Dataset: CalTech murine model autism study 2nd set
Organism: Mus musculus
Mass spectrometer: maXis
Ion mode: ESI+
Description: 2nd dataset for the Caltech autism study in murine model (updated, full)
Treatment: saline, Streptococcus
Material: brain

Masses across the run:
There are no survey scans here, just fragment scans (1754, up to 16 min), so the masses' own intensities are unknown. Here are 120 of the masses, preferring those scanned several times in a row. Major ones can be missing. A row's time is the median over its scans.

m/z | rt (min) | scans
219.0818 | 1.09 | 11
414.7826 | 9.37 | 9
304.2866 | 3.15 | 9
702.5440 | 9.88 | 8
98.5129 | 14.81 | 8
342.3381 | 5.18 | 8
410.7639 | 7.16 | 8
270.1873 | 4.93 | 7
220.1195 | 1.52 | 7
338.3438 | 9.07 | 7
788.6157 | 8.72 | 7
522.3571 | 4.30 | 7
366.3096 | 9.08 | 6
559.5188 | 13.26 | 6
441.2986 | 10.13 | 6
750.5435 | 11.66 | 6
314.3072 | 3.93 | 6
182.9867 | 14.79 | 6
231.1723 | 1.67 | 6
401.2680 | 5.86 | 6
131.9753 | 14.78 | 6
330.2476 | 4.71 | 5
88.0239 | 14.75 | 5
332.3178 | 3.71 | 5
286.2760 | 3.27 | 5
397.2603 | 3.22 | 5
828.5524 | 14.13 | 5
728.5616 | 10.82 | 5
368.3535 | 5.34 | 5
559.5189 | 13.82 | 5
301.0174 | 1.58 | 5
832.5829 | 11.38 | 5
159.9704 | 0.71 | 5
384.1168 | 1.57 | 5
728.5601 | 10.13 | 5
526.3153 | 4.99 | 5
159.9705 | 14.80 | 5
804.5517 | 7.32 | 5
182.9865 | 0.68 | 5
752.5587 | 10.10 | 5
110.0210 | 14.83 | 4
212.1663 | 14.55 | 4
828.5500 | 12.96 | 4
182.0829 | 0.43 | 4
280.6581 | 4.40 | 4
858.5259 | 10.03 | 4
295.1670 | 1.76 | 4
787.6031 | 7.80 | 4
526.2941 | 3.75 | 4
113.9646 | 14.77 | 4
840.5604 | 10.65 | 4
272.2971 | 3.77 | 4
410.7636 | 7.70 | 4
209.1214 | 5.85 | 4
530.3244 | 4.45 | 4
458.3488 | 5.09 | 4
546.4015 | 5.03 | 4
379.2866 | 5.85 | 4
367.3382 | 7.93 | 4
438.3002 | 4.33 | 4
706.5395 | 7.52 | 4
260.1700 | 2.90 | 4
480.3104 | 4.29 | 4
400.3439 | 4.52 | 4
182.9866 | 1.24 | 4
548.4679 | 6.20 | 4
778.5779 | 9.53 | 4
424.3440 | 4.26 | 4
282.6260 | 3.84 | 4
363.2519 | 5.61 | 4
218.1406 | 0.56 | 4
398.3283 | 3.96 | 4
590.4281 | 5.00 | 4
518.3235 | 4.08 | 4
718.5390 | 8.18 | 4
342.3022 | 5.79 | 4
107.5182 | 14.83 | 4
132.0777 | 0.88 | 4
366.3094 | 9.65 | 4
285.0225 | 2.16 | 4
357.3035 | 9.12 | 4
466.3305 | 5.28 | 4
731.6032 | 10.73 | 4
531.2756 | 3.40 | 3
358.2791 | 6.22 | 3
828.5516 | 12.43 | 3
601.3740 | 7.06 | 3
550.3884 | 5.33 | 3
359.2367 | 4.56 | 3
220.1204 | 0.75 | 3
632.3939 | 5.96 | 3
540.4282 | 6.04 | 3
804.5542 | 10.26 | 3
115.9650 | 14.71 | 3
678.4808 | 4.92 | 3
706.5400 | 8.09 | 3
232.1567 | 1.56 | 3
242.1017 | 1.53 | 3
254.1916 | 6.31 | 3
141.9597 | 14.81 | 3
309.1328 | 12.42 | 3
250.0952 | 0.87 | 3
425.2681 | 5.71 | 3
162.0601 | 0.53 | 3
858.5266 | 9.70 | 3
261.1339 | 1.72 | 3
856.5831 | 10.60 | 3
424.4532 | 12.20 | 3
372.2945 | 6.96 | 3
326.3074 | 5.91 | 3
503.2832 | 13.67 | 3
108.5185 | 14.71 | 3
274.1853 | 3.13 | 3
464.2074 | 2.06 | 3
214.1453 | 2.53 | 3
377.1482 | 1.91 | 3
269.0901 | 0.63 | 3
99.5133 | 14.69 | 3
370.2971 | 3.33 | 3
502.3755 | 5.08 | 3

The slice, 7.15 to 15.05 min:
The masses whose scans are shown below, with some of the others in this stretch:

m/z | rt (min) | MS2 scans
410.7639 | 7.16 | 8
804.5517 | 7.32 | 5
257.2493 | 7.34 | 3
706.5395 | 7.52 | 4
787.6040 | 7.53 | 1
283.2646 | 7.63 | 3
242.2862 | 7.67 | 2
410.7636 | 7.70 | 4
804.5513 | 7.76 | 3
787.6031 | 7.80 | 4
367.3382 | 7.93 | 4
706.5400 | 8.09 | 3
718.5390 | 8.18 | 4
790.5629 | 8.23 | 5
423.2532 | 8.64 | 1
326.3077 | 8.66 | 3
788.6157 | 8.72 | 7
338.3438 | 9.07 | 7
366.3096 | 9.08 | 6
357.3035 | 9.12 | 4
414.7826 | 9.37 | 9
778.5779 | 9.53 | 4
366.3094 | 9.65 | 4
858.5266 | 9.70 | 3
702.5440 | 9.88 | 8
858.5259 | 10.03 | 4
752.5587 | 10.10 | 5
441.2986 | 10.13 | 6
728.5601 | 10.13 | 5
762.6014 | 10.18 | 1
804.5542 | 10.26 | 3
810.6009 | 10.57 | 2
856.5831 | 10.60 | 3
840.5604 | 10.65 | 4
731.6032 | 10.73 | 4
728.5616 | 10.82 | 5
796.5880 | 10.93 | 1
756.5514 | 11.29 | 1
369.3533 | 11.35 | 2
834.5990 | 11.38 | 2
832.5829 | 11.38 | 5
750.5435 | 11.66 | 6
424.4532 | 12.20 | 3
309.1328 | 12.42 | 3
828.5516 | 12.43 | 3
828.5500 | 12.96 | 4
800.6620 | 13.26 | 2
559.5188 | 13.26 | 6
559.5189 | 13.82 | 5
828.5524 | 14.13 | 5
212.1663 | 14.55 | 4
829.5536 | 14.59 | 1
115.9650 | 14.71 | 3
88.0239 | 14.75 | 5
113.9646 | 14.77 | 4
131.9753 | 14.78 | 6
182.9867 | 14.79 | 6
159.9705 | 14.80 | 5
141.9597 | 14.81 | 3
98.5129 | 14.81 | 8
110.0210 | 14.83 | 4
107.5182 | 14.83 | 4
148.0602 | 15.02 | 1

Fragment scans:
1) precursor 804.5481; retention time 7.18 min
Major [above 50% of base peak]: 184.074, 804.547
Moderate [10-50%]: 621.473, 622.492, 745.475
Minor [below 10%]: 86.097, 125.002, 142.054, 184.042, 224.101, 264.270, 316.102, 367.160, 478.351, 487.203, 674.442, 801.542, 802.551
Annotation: Neutral losses: C3H9N to 745.475. By mass alone: 86.097 C5H12N+.

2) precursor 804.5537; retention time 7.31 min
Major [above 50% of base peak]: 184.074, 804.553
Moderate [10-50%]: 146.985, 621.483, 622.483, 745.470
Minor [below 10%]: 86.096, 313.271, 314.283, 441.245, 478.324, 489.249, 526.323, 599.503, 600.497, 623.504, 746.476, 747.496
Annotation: Tentatively the lipid PC 38:7 (C46H78NO8P, [M+H]+). This scan alone may not settle the call. Estimated probability 0.70.
Annotated peaks: 86.096 C5H12N+; 146.985 C4H4O4P+; 184.074 C5H15NO4P+; 746.476 C42H69NO8P+ loss of C4H10; 747.496 C43H72O8P+ loss of C3H7N; 804.553 C46H79NO8P+ precursor

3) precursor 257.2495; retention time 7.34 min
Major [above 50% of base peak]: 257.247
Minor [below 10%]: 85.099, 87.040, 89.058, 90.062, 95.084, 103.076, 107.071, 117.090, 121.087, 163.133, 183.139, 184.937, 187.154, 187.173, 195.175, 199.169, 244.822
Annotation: Best ion formula, uncertain: C16H33O2+.

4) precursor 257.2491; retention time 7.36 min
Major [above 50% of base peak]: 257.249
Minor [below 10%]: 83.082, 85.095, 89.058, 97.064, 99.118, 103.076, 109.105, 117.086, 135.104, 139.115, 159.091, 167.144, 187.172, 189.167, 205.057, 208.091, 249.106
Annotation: Best ion formula, uncertain: C16H33O2+.

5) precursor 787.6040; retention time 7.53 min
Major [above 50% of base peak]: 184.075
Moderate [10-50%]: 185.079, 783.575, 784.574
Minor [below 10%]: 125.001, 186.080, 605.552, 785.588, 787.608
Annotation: The ion is C44H85NO8P+. The selected precursor is its M+1 isotope peak. Estimated probability 0.97.

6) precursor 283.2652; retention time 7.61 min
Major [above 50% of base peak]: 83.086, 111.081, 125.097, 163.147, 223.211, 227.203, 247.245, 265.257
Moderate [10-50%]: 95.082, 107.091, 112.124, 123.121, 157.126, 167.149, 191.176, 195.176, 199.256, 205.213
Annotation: The ion is C18H35O2+.

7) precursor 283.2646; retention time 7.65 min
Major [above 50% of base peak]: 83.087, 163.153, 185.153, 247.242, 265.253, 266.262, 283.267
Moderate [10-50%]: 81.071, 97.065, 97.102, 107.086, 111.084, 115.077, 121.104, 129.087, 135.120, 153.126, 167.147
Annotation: The ion is C18H35O2+.

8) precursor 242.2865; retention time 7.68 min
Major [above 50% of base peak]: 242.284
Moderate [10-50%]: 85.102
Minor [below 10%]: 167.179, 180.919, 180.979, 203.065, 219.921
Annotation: Best ion formula, uncertain: C16H36N+.

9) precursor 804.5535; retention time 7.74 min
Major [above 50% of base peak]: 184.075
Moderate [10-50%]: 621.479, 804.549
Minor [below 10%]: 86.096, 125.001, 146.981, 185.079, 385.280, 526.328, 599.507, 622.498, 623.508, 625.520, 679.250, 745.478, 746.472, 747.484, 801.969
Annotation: Likely the lipid PC 38:7 (C46H78NO8P, [M+H]+). Estimated probability 0.89.
Annotated peaks: 125.001 C2H6O4P+; 745.478 C43H70O8P+ loss of C3H9N

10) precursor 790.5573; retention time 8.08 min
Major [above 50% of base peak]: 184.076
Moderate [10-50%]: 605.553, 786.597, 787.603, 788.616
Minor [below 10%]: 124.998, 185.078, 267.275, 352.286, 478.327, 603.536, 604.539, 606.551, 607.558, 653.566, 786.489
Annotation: Likely formula C42H80NO10P ([M+H]+, ion C42H81NO10P+). Estimated probability 0.79. Class: Glycerophospholipids. This scan alone may not settle the call.
Annotated peaks: 605.553 C39H73O4+ loss of C3H8NO6P; 606.551 C38H72NO4+ loss of C4H9O6P

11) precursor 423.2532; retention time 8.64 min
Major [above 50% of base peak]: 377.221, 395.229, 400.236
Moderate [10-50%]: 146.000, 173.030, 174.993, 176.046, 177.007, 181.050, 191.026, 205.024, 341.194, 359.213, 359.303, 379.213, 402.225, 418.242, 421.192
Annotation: Not annotated.

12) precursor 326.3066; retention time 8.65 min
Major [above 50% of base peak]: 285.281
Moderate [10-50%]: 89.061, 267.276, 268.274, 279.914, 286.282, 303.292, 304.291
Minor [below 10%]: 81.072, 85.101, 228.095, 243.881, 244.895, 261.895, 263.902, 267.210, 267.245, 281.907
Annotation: The ion is C20H40NO2+. Estimated probability 0.92.
Annotated peaks: 85.101 C6H13+; 285.281 C18H37O2+ loss of C2H3N

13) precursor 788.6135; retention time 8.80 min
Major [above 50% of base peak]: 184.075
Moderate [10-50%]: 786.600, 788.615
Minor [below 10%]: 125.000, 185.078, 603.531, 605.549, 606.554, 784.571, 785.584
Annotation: Likely formula C44H86NO8P ([M+H]+, ion C44H87NO8P+). Estimated probability 0.96. Class: Glycerophospholipids.
Annotated peaks: 125.000 C2H6O4P+; 788.615 C44H87NO8P+ precursor

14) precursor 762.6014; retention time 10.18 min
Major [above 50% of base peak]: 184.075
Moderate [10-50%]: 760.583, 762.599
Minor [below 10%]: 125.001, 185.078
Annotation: Lipid PC 34:0 (C42H84NO8P, [M+H]+); chains and positions are not fixed. Estimated probability 0.91.
Annotated peaks: 125.001 C2H6O4P+; 762.599 C42H85NO8P+ precursor

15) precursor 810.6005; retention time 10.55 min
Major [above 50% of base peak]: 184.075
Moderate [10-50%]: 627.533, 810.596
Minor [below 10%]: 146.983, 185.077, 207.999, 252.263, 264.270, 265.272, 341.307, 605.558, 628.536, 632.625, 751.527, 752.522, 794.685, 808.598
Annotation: Lipid PC 38:4 (C46H84NO8P, [M+H]+); chains and positions are not fixed. Estimated probability 0.92.
Annotated peaks: 146.983 C4H4O4P+; 264.270 C18H34N+; 605.558 C39H73O4+; 751.527 C43H76O8P+ loss of C3H9N; 752.522 C42H75NO8P+ loss of C4H10

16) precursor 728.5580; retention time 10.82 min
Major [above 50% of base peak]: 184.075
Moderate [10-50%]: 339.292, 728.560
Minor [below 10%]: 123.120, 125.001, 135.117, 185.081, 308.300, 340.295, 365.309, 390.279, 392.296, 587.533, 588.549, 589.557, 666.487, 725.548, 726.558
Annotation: The ion is C41H79NO7P+. Estimated probability 0.96. Class: Glycerophospholipids. This scan alone may not settle the call.
Annotated peaks: 308.300 C20H38NO+; 339.292 C21H39O3+; 588.549 C35H75NO3P+ loss of C6H4O4; 728.560 C41H79NO7P+ precursor

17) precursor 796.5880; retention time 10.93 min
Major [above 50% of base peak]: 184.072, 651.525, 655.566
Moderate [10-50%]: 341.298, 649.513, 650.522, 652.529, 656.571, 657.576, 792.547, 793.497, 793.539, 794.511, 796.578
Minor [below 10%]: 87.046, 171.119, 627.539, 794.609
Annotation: The ion is C45H83NO8P+. Estimated probability 0.98.
Annotated peaks: 87.046 C4H7O2+; 171.119 C13H15+; 627.539 C41H71O4+ loss of C4H12NO4P

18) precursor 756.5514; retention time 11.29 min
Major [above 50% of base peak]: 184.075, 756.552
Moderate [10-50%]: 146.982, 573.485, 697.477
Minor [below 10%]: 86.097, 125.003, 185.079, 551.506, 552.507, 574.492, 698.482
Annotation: Tentatively the lipid PC 34:3 (C42H78NO8P, [M+H]+). This scan alone may not settle the call. Estimated probability 0.61.
Annotated peaks: 86.097 C5H12N+; 551.506 C35H67O4+; 697.477 C39H70O8P+ loss of C3H9N; 756.552 C42H79NO8P+ precursor

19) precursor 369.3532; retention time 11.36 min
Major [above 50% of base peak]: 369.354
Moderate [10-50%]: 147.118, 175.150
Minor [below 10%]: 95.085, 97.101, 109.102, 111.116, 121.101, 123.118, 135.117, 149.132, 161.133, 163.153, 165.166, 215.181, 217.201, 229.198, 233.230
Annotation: The ion is C27H45+. Estimated probability 1.00. Class: Steroids and steroid derivatives.
Annotated peaks: 95.085 C7H11+; 97.101 C7H13+; 109.102 C8H13+; 111.116 C8H15+; 121.101 C9H13+; 123.118 C9H15+; 135.117 C10H15+; 147.118 C11H15+; 149.132 C11H17+; 161.133 C12H17+; 165.166 C12H21+; 175.150 C13H19+ loss of C14H26; 215.181 C16H23+ loss of C11H22; 229.198 C17H25+ loss of C10H20; 233.230 C17H29+ loss of C10H16; 369.354 C27H45+ precursor

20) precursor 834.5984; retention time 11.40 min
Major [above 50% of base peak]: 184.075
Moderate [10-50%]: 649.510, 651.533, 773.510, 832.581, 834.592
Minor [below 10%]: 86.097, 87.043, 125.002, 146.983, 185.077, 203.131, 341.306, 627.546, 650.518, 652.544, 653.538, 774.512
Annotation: Lipid PC 40:6 (C48H84NO8P, [M+H]+); chains and positions are not fixed. Estimated probability 0.92.
Annotated peaks: 86.097 C5H12N+; 146.983 C4H4O4P+; 341.306 C21H41O3+

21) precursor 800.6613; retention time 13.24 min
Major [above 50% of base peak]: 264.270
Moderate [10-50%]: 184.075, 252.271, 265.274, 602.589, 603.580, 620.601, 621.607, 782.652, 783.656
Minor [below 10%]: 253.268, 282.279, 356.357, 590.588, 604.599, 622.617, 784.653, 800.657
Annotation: [M+H]+ of C46H89NO9. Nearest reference: HexCer 40:1;O3; the fit is partial.
Annotated peaks: 184.075 C12H10NO+; 252.271 C17H34N+; 264.270 C18H34N+; 282.279 C18H36NO+; 590.588 C39H76NO2+; 602.589 C40H76NO2+ loss of C6H14O7; 620.601 C40H78NO3+ loss of C6H12O6; 782.652 C46H88NO8+ loss of H2O

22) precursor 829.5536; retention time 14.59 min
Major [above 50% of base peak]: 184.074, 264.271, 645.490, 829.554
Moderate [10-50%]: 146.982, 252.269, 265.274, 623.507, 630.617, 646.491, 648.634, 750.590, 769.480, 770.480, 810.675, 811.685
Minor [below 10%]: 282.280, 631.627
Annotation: Best ion formula, uncertain: C46H80NNaO8P+. The selected precursor is its M+1 isotope peak. Estimated probability 0.89.

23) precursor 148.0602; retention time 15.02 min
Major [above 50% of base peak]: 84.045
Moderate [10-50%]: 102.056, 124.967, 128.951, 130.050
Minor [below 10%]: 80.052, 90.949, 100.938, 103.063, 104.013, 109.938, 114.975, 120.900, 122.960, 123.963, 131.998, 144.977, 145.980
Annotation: Likely formula C5H9NO4 ([M+H]+, ion C5H10NO4+). Estimated probability 0.93.
Possible structures for C5H9NO4 [M+H]+ (probability): glutamic acid, NC(CCC(=O)O)C(=O)O (36%); 4-Hydroxyglutamate semialdehyde, NC(CC(O)C=O)C(=O)O (9%); none of these (55%)
Annotated peaks: 84.045 C4H6NO+ loss of CH2O2 + H2O; 102.056 C4H8NO2+ loss of CH2O2; 130.050 C5H8NO3+ loss of H2O

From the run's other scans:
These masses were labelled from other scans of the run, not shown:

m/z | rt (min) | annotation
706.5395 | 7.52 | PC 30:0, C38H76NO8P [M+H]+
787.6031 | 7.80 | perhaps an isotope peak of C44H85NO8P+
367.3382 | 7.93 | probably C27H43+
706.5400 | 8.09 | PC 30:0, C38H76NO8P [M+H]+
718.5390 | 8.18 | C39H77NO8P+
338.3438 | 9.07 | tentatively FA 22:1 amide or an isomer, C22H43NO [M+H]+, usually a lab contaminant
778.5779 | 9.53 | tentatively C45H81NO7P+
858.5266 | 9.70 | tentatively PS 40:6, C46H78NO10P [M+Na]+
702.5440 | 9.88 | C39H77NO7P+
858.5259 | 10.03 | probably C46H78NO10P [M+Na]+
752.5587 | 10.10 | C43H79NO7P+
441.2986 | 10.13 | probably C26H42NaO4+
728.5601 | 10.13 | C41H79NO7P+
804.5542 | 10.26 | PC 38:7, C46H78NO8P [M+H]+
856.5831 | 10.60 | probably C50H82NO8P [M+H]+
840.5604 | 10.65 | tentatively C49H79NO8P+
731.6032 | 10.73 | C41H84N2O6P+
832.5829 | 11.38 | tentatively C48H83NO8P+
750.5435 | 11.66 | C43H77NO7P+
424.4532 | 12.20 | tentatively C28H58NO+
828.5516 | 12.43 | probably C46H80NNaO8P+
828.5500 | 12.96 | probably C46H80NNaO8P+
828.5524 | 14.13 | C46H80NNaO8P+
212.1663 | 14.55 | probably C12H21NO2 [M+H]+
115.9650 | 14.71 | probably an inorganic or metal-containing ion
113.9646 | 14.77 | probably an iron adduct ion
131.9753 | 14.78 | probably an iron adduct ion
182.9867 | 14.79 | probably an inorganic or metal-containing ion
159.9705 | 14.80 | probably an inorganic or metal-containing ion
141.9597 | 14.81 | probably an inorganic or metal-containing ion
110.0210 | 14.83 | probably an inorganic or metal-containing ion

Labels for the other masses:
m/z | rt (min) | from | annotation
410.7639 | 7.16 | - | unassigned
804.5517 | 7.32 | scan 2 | tentatively PC 38:7, C46H78NO8P [M+H]+
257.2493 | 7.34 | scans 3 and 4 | tentatively C16H33O2+
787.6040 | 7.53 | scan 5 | perhaps an isotope peak of C44H85NO8P+
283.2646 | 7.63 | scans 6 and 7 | probably C18H35O2+
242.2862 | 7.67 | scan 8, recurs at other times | tentatively C16H36N+ (perhaps background, or a peak's tail)
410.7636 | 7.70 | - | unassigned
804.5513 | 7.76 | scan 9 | likely PC 38:7, C46H78NO8P [M+H]+
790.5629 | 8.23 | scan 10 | probably C42H80NO10P [M+H]+
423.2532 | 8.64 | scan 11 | unassigned
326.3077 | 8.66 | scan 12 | C20H40NO2+
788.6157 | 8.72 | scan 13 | probably C44H86NO8P [M+H]+
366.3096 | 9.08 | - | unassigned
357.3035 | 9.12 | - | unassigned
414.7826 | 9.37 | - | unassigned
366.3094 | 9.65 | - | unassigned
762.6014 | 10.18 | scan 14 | PC 34:0, C42H84NO8P [M+H]+
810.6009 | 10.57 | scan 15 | PC 38:4, C46H84NO8P [M+H]+
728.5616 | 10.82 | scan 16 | probably C41H79NO7P+
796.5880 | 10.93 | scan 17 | C45H83NO8P+
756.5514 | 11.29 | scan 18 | tentatively PC 34:3, C42H78NO8P [M+H]+
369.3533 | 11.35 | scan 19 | C27H45+
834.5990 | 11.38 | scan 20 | PC 40:6, C48H84NO8P [M+H]+
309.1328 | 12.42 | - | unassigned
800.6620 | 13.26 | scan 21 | tentatively HexCer 40:1;O3 or an isomer, C46H89NO9 [M+H]+
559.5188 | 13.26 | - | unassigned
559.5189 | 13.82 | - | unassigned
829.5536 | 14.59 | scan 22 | perhaps an isotope peak of C46H80NNaO8P+
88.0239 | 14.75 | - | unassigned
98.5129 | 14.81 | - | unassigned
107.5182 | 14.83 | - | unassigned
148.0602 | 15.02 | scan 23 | probably C5H9NO4 [M+H]+